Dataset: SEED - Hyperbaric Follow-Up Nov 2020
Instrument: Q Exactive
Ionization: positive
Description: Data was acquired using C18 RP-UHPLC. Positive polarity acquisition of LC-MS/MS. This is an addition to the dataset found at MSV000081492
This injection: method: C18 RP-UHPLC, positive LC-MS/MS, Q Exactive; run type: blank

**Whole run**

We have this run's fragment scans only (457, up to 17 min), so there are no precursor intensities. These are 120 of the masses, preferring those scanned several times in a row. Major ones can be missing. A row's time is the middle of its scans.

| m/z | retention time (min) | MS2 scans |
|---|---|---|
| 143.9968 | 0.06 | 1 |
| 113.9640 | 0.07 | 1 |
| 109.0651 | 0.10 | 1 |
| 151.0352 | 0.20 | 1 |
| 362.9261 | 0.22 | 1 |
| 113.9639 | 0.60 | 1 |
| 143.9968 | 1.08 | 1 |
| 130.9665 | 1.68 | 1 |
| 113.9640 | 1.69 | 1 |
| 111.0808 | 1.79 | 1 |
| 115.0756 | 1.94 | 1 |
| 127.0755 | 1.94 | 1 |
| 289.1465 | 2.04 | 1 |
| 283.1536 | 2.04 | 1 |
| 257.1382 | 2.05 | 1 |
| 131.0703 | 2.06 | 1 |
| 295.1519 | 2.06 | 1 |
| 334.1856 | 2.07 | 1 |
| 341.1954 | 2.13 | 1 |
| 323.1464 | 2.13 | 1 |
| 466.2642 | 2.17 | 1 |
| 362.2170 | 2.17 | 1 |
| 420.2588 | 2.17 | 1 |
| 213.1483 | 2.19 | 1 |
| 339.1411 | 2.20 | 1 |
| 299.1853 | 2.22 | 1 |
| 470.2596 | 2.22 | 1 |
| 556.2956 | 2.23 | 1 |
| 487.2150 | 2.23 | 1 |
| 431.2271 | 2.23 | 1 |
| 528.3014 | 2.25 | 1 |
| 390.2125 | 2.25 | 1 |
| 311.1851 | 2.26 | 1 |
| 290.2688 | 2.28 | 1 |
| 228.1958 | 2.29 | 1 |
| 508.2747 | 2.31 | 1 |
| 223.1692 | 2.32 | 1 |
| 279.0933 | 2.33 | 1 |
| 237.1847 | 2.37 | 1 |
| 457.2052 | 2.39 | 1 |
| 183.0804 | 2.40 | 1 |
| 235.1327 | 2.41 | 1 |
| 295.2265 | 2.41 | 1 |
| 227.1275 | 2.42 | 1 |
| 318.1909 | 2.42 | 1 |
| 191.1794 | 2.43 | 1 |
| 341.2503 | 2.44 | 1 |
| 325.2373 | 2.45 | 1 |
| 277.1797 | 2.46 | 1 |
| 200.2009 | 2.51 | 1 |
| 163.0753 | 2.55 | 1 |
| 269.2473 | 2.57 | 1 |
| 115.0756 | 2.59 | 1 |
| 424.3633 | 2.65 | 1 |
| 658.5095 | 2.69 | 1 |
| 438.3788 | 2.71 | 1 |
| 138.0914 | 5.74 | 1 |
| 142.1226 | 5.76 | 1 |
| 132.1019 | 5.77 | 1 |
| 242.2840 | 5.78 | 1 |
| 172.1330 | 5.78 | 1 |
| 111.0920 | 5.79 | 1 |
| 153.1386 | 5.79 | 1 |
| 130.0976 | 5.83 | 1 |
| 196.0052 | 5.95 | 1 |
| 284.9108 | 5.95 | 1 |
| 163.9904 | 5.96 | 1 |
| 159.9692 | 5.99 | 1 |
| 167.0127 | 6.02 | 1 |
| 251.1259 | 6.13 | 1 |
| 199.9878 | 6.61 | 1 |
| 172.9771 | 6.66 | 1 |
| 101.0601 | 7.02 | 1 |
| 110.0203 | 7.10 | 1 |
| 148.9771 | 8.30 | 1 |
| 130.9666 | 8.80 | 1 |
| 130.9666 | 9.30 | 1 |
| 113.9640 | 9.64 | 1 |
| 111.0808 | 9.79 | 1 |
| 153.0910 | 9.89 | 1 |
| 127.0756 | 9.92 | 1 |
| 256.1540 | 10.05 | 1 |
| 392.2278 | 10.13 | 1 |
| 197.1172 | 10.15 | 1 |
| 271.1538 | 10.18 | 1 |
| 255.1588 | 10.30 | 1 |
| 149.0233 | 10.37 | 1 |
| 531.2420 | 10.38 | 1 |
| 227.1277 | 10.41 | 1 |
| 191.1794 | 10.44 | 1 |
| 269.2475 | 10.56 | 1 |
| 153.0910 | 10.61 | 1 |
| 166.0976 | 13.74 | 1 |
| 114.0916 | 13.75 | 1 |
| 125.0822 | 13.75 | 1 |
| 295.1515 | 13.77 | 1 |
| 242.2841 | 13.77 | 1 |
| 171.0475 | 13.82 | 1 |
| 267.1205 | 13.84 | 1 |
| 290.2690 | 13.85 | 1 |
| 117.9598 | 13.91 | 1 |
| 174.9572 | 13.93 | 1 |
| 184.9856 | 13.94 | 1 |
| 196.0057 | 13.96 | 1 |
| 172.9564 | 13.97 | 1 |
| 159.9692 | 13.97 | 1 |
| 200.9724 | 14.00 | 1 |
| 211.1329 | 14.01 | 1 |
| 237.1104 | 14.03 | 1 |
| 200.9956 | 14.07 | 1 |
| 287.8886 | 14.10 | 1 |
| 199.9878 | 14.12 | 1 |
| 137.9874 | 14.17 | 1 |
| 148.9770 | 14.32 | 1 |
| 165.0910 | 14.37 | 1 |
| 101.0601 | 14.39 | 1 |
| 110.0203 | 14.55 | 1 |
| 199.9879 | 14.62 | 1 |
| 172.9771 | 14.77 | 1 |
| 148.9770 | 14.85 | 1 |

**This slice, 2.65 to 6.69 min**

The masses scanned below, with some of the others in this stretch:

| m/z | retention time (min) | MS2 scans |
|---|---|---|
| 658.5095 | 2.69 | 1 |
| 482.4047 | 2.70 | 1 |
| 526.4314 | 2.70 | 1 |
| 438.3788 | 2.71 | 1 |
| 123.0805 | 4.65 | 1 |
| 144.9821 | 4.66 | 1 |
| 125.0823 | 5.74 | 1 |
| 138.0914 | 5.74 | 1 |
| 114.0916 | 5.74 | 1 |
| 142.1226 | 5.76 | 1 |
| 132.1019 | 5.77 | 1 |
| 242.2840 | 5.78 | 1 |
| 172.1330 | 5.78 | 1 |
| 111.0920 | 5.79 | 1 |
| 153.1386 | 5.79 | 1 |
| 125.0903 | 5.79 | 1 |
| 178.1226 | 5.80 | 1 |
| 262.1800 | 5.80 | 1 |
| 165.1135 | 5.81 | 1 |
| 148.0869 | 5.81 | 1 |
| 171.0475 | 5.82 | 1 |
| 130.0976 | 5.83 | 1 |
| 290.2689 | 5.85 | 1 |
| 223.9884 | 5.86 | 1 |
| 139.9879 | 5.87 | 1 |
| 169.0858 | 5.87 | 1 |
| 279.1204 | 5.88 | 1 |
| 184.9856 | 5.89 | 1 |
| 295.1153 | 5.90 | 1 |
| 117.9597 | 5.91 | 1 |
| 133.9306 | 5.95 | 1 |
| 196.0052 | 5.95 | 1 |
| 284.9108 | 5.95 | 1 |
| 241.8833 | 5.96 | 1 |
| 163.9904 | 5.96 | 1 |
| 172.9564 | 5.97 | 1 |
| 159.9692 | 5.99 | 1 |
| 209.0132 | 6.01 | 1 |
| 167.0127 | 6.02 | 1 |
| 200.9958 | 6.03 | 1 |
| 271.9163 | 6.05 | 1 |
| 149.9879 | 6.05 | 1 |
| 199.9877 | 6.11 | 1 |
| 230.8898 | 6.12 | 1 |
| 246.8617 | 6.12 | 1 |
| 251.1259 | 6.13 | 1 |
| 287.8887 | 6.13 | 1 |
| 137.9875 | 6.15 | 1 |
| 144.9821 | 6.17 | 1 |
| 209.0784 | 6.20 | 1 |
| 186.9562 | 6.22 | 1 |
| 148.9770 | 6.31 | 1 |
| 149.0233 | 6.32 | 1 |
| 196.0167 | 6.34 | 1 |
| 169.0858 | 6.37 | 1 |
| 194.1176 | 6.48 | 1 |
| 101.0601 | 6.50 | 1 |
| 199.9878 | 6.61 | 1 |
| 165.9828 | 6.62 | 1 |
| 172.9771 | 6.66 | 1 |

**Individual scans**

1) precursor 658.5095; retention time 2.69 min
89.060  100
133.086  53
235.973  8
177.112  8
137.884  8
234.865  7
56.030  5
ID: Ion C33H72NO11+, likely [M+NH4]+ of C33H68O11; structure open. Class: Organooxygen compounds.
Structure candidates for C33H68O11 [M+NH4]+, most likely first: 23% C13-Alcohol-10-ethoxylate, CCCCCCCCCCCCCOCCOCCOCCOCCOCCOCCOCCOCCOCCOCCO; 20% CCCCCCCCCCCC(C)OCCOCCOCCOCCOCCOCCOCCOCCOCCOCCO; 5% CC(C)CCCCCCCCCCOCCOCCOCCOCCOCCOCCOCCOCCOCCOCCO; 52% none of these
Peaks: 89.060: C4H9O2+; 133.086: C6H13O3+; 177.112: C8H17O4+

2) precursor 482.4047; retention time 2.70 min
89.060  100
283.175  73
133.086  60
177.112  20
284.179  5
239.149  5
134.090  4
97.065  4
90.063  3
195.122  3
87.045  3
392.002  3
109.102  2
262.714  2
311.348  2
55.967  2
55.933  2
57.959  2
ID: Ion C25H56NO7+, likely [M+NH4]+ of C25H52O7; structure open. Class: Organooxygen compounds.
Structure candidates for C25H52O7 [M+NH4]+, most likely first: 27% CCCCCCCCCCCCCOCCOCCOCCOCCOCCOCCO; 8% CCCCCCCCCCCC(C)OCCOCCOCCOCCOCCOCCO (in silico); 65% none of these
Peaks: 239.149: C10H23O6+; 283.175: C12H27O7+ (loss of C13H29N)

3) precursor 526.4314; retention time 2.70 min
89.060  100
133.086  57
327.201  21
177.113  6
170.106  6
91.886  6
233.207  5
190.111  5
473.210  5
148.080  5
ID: Ion C27H60NO8+, likely [M+NH4]+ of C27H56O8; structure open. Class: Organooxygen compounds.
Structure candidates for C27H56O8 [M+NH4]+, most likely first: 19% CCCCCCCCCCCCCOCCOCCOCCOCCOCCOCCOCCO; 10% CCCCCCCCCCCC(C)OCCOCCOCCOCCOCCOCCOCCO (in silico); 71% none of these

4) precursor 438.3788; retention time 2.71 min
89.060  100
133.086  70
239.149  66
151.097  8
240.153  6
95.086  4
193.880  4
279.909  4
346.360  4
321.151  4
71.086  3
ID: Ion C23H52NO6+, likely [M+NH4]+ of C23H48O6; structure open. Class: Organooxygen compounds.
Structure candidates for C23H48O6 [M+NH4]+, most likely first: 13% 2-[2-[2-[2-(2-tridecoxyethoxy)ethoxy]ethoxy]ethoxy]ethanol, CCCCCCCCCCCCCOCCOCCOCCOCCOCCO; 8% CCCCCCCCCCCC(C)OCCOCCOCCOCCOCCO (in silico); 3% CCCCCCCC(CCCCC)OCCOCCOCCOCCOCCO; 76% none of these
Peaks: 151.097: C6H15O4+; 239.149: C10H23O6+ (loss of C13H29N)

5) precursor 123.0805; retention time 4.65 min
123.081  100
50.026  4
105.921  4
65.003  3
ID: Tentative composition C8H11O+.

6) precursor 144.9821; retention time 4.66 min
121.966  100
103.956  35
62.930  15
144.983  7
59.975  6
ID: Reads as inorganic or metal-containing ion.

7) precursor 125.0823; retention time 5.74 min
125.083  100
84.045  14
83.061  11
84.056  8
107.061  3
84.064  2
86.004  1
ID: Ion formula C5H9N4+; adduct and structure open.

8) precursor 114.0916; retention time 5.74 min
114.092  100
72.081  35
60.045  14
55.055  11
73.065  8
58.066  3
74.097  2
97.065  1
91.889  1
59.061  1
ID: Ion formula C6H12NO+; adduct and structure open.
Structure candidates for C6H11NO [M+H]+, most likely first: 14% 2,4,4-Trimethyl-2-oxazoline, CC1=NC(C)(C)CO1; 86% none of these
Peaks: 55.055: C4H7+ (loss of C2H5NO); 58.066: C3H8N+ (loss of C3H4O); 60.045: C2H6NO+ (loss of C4H6); 72.081: C4H10N+ (loss of C2H2O); 73.065: C4H9O+ (loss of C2H3N); 114.092: precursor

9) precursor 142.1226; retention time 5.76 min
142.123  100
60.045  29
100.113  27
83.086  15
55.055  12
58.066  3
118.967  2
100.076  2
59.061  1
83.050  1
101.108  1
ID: Ion formula C8H16NO+; adduct and structure open.
Peaks: 55.055: C4H7+ (loss of C4H9NO); 58.066: C3H8N+ (loss of C5H8O); 60.045: C2H6NO+ (loss of C6H10); 83.086: C6H11+ (loss of C2H5NO); 100.076: C5H10NO+ (loss of C3H6); 100.113: C6H14N+ (loss of C2H2O); 142.123: precursor

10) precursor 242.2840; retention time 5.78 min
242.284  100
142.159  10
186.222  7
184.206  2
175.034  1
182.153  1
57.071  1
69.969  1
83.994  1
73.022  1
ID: Tetrabutylammonium, CCCC[N+](CCCC)(CCCC)CCCC; C16H36N, [M]+. No standard was run. Class: Organonitrogen compounds.
Structure candidates for C16H36N [M]+, most likely first: 93% Tetrabutylammonium, CCCC[N+](CCCC)(CCCC)CCCC; 7% none of these
Peaks: 57.071: C4H9+ from *CCCC; 142.159: C9H20N+ (loss of C7H16); 184.206: C12H26N+ (loss of C4H10); 186.222: C12H28N+ (loss of C4H8); 242.284: precursor

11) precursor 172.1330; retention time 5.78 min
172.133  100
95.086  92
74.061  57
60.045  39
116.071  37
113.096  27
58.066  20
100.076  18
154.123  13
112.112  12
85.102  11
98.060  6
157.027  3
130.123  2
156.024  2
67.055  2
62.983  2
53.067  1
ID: Ion formula C9H18NO2+; adduct and structure open.
Peaks: 58.066: C3H8N+ (loss of C6H10O2); 60.045: C2H6NO+ (loss of C7H12O); 74.061: C3H8NO+ (loss of C6H10O); 85.102: C6H13+ (loss of C3H5NO2); 95.086: C7H11+ (loss of C2H7NO2); 98.060: C5H8NO+ (loss of C4H10O); 100.076: C5H10NO+ (loss of C4H8O); 112.112: C7H14N+ (loss of C2H4O2); 113.096: C7H13O+ (loss of C2H5NO); 116.071: C5H10NO2+ (loss of C4H8); 154.123: C9H16NO+ (loss of H2O); 172.133: precursor

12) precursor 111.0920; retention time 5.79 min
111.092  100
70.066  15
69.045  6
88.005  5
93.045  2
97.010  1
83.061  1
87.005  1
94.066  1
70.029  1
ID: Ion formula C6H11N2+; adduct and structure open.
Peaks: 69.045: C3H5N2+ (loss of C3H6); 70.066: C4H8N+ (loss of C2H3N); 83.061: C4H7N2+ (loss of C2H4); 94.066: C6H8N+ (loss of NH3); 111.092: precursor

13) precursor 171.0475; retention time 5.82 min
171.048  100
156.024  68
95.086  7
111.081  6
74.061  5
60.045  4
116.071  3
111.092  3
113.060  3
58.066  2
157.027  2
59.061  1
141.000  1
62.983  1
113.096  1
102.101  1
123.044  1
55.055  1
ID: Tentative composition C8H11O2S+.
Peaks: 95.086: C7H11+ (loss of CO2S); 111.081: C7H11O+ (loss of COS); 156.024: C7H8O2S+•; 171.048: precursor

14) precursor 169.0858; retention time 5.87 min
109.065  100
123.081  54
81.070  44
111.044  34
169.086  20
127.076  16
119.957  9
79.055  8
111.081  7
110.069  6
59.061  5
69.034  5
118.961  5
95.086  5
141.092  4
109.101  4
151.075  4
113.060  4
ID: Ion formula C9H13O3+; adduct and structure open.
Peaks: 69.034: C4H5O+ (loss of C5H8O2); 79.055: C6H7+ (loss of C3H6O3); 81.070: C6H9+ (loss of C3H4O3); 95.086: C7H11+ (loss of C2H2O3); 109.065: C7H9O+ (loss of C2H4O2); 111.044: C6H7O2+ (loss of C3H6O); 111.081: C7H11O+ (loss of C2H2O2); 123.081: C8H11O+ (loss of CH2O2); 127.076: C7H11O2+ (loss of C2H2O); 141.092: C8H13O2+ (loss of CO); 151.075: C9H11O2+ (loss of H2O); 169.086: precursor

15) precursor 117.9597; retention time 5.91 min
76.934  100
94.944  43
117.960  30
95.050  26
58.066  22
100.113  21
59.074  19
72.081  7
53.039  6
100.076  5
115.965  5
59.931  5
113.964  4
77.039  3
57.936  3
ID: Reads as inorganic or metal-containing ion.

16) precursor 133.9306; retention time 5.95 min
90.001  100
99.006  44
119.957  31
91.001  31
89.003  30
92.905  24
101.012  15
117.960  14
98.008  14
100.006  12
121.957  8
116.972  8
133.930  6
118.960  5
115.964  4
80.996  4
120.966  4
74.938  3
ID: Reads as inorganic or metal-containing ion.

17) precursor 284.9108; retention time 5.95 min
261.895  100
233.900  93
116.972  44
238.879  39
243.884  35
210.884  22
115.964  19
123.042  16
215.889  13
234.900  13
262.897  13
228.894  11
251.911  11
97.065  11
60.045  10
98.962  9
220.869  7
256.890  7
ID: Reads as inorganic or metal-containing ion.

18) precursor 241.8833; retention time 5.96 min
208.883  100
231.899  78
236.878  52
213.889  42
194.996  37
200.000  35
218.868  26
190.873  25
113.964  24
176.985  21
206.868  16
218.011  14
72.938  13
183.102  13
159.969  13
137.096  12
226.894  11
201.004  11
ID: Reads as inorganic or metal-containing ion.

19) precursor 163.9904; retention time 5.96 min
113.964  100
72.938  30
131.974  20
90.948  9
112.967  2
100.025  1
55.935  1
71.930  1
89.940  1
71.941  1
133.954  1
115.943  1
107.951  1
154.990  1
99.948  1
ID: Reads as inorganic or metal-containing ion.

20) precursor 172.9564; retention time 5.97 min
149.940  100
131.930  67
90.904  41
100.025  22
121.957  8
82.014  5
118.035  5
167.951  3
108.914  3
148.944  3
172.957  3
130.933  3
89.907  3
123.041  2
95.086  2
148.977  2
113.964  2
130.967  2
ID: Reads as inorganic or metal-containing ion.

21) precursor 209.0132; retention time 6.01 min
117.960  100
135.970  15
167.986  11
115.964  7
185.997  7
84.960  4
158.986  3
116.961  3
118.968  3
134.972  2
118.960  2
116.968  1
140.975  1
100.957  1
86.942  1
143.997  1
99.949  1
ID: Reads as inorganic or metal-containing ion.

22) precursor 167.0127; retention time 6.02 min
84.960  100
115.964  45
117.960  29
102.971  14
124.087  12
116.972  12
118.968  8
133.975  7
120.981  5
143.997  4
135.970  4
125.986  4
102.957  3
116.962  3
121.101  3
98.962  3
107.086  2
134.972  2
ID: Reads as inorganic or metal-containing ion.

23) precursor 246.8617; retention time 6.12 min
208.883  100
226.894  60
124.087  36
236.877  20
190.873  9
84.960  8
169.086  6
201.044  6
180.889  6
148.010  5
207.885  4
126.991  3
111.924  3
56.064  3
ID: Reads as inorganic or metal-containing ion.

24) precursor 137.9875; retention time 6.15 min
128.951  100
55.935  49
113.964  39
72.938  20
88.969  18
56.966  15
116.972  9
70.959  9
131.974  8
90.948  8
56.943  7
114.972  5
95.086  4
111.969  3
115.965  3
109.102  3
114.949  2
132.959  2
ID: Reads as inorganic or metal-containing ion.

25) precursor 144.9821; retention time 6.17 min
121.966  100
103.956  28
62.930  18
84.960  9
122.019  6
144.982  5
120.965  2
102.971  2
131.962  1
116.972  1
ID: Reads as inorganic or metal-containing ion.

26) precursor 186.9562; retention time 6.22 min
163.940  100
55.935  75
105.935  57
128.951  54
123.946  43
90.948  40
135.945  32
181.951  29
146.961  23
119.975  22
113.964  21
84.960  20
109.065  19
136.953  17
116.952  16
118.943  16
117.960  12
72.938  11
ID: Reads as inorganic or metal-containing ion.

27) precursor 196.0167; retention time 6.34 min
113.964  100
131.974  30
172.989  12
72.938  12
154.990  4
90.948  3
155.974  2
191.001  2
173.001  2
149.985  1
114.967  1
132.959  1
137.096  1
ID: Reads as inorganic or metal-containing ion.

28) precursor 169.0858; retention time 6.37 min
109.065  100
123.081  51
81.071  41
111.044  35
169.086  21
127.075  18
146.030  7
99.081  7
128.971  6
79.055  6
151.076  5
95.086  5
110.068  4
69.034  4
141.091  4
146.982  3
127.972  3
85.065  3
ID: Ion C9H13O3+, likely [M+H]+ of C9H12O3; structure open.
Structure candidates for C9H12O3 [M+H]+, most likely first: 16% 3-methyl-2-(3-oxobutyl)-2H-furan-5-one, CC(=O)CCC1OC(=O)C=C1C; 8% CC(=O)CCC1=C(C)COC1=O (in silico); 5% 3,5-dimethyl-5-(2-oxopropyl)furan-2-one, CC(=O)CC1(C)C=C(C)C(=O)O1; 3% 2-(3-oxobutyl)cyclopentane-1,3-dione, CC(=O)CCC1C(=O)CCC1=O; 68% none of these
Peaks: 69.034: C4H5O+ (loss of C5H8O2); 79.055: C6H7+ (loss of C3H6O3); 81.071: C6H9+ (loss of C3H4O3); 95.086: C7H11+ (loss of C2H2O3); 99.081: C6H11O+ (loss of C3H2O2); 109.065: C7H9O+ (loss of C2H4O2); 111.044: C6H7O2+ (loss of C3H6O); 123.081: C8H11O+ (loss of CH2O2); 127.075: C7H11O2+ (loss of C2H2O); 151.076: C9H11O2+ (loss of H2O); 169.086: precursor

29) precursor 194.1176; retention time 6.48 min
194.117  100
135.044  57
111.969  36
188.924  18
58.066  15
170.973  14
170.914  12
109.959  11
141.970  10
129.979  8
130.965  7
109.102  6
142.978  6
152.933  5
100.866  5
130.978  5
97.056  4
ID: Ion C11H16NO2+, likely [M+H]+ of C11H15NO2; structure open.

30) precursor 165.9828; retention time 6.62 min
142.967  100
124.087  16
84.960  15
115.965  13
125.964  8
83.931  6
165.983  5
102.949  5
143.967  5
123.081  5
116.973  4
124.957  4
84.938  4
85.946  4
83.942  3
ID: Reads as inorganic or metal-containing ion.

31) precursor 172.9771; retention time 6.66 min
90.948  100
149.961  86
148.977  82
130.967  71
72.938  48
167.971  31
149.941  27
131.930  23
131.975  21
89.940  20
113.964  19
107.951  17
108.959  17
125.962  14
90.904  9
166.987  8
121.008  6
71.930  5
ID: Reads as inorganic or metal-containing ion.

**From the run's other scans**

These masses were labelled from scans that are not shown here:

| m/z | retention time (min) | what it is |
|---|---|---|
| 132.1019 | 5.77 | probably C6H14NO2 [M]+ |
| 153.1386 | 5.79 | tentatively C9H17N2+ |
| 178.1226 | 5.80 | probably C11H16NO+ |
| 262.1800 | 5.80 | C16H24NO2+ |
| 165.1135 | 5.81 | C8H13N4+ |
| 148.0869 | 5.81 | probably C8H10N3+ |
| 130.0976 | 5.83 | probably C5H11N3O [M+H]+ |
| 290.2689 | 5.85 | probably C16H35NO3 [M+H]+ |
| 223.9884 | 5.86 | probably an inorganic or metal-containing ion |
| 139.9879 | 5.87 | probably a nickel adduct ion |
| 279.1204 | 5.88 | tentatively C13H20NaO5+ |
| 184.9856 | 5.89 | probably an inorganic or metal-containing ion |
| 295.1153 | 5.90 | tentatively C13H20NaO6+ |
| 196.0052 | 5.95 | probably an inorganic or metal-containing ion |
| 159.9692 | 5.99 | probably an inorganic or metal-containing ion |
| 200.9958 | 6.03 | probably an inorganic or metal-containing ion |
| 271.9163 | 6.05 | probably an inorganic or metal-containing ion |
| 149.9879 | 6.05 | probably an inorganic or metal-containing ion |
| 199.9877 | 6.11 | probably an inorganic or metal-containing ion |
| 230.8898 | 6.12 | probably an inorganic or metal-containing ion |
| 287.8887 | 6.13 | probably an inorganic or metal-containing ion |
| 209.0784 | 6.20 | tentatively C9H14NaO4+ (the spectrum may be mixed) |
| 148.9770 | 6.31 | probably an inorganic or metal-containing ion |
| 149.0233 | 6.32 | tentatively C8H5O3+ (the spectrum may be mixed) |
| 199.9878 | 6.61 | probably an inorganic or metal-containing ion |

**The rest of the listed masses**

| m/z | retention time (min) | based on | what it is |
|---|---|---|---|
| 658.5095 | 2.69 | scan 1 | probably C33H68O11 [M+NH4]+ |
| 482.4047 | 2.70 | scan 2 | probably C25H52O7 [M+NH4]+ |
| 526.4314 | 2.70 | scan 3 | probably C27H56O8 [M+NH4]+ |
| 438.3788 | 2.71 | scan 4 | probably C23H48O6 [M+NH4]+ |
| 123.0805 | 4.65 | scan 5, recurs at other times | tentatively C8H11O+ (perhaps background, or a peak's tail) |
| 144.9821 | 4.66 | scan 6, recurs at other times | probably an inorganic or metal-containing ion (perhaps background, or a peak's tail) |
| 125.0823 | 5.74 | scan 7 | probably C5H9N4+ |
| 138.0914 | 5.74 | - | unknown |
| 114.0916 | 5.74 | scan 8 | C6H12NO+ |
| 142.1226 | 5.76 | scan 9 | C8H16NO+ |
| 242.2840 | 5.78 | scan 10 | Tetrabutylammonium, C16H36N [M]+, usually a lab contaminant |
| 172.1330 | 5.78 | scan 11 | C9H18NO2+ |
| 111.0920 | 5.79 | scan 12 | C6H11N2+ |
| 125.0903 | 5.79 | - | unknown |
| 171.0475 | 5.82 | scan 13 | tentatively C8H11O2S+ |
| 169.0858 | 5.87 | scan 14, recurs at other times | C9H13O3+ (perhaps background, or a peak's tail) |
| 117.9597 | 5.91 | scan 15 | probably an inorganic or metal-containing ion |
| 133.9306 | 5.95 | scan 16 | probably an inorganic or metal-containing ion |
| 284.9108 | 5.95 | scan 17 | probably an inorganic or metal-containing ion |
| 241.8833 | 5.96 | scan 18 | probably an inorganic or metal-containing ion |
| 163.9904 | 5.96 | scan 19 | probably an inorganic or metal-containing ion |
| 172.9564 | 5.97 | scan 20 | probably an inorganic or metal-containing ion |
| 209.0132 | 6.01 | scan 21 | probably an inorganic or metal-containing ion |
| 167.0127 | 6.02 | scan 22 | probably an inorganic or metal-containing ion |
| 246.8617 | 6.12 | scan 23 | probably an inorganic or metal-containing ion |
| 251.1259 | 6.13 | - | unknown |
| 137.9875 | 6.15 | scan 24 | probably an inorganic or metal-containing ion |
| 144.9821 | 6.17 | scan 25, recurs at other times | probably an inorganic or metal-containing ion (perhaps background, or a peak's tail) |
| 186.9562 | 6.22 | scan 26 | probably an inorganic or metal-containing ion |
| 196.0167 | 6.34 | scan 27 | probably an inorganic or metal-containing ion |
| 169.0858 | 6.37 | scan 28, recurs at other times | probably C9H12O3 [M+H]+ (perhaps background, or a peak's tail) |
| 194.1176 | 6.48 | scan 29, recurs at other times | probably C11H15NO2 [M+H]+ (perhaps background, or a peak's tail) |
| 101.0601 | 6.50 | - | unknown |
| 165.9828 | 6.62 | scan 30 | probably an inorganic or metal-containing ion |
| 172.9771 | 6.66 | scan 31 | probably an inorganic or metal-containing ion |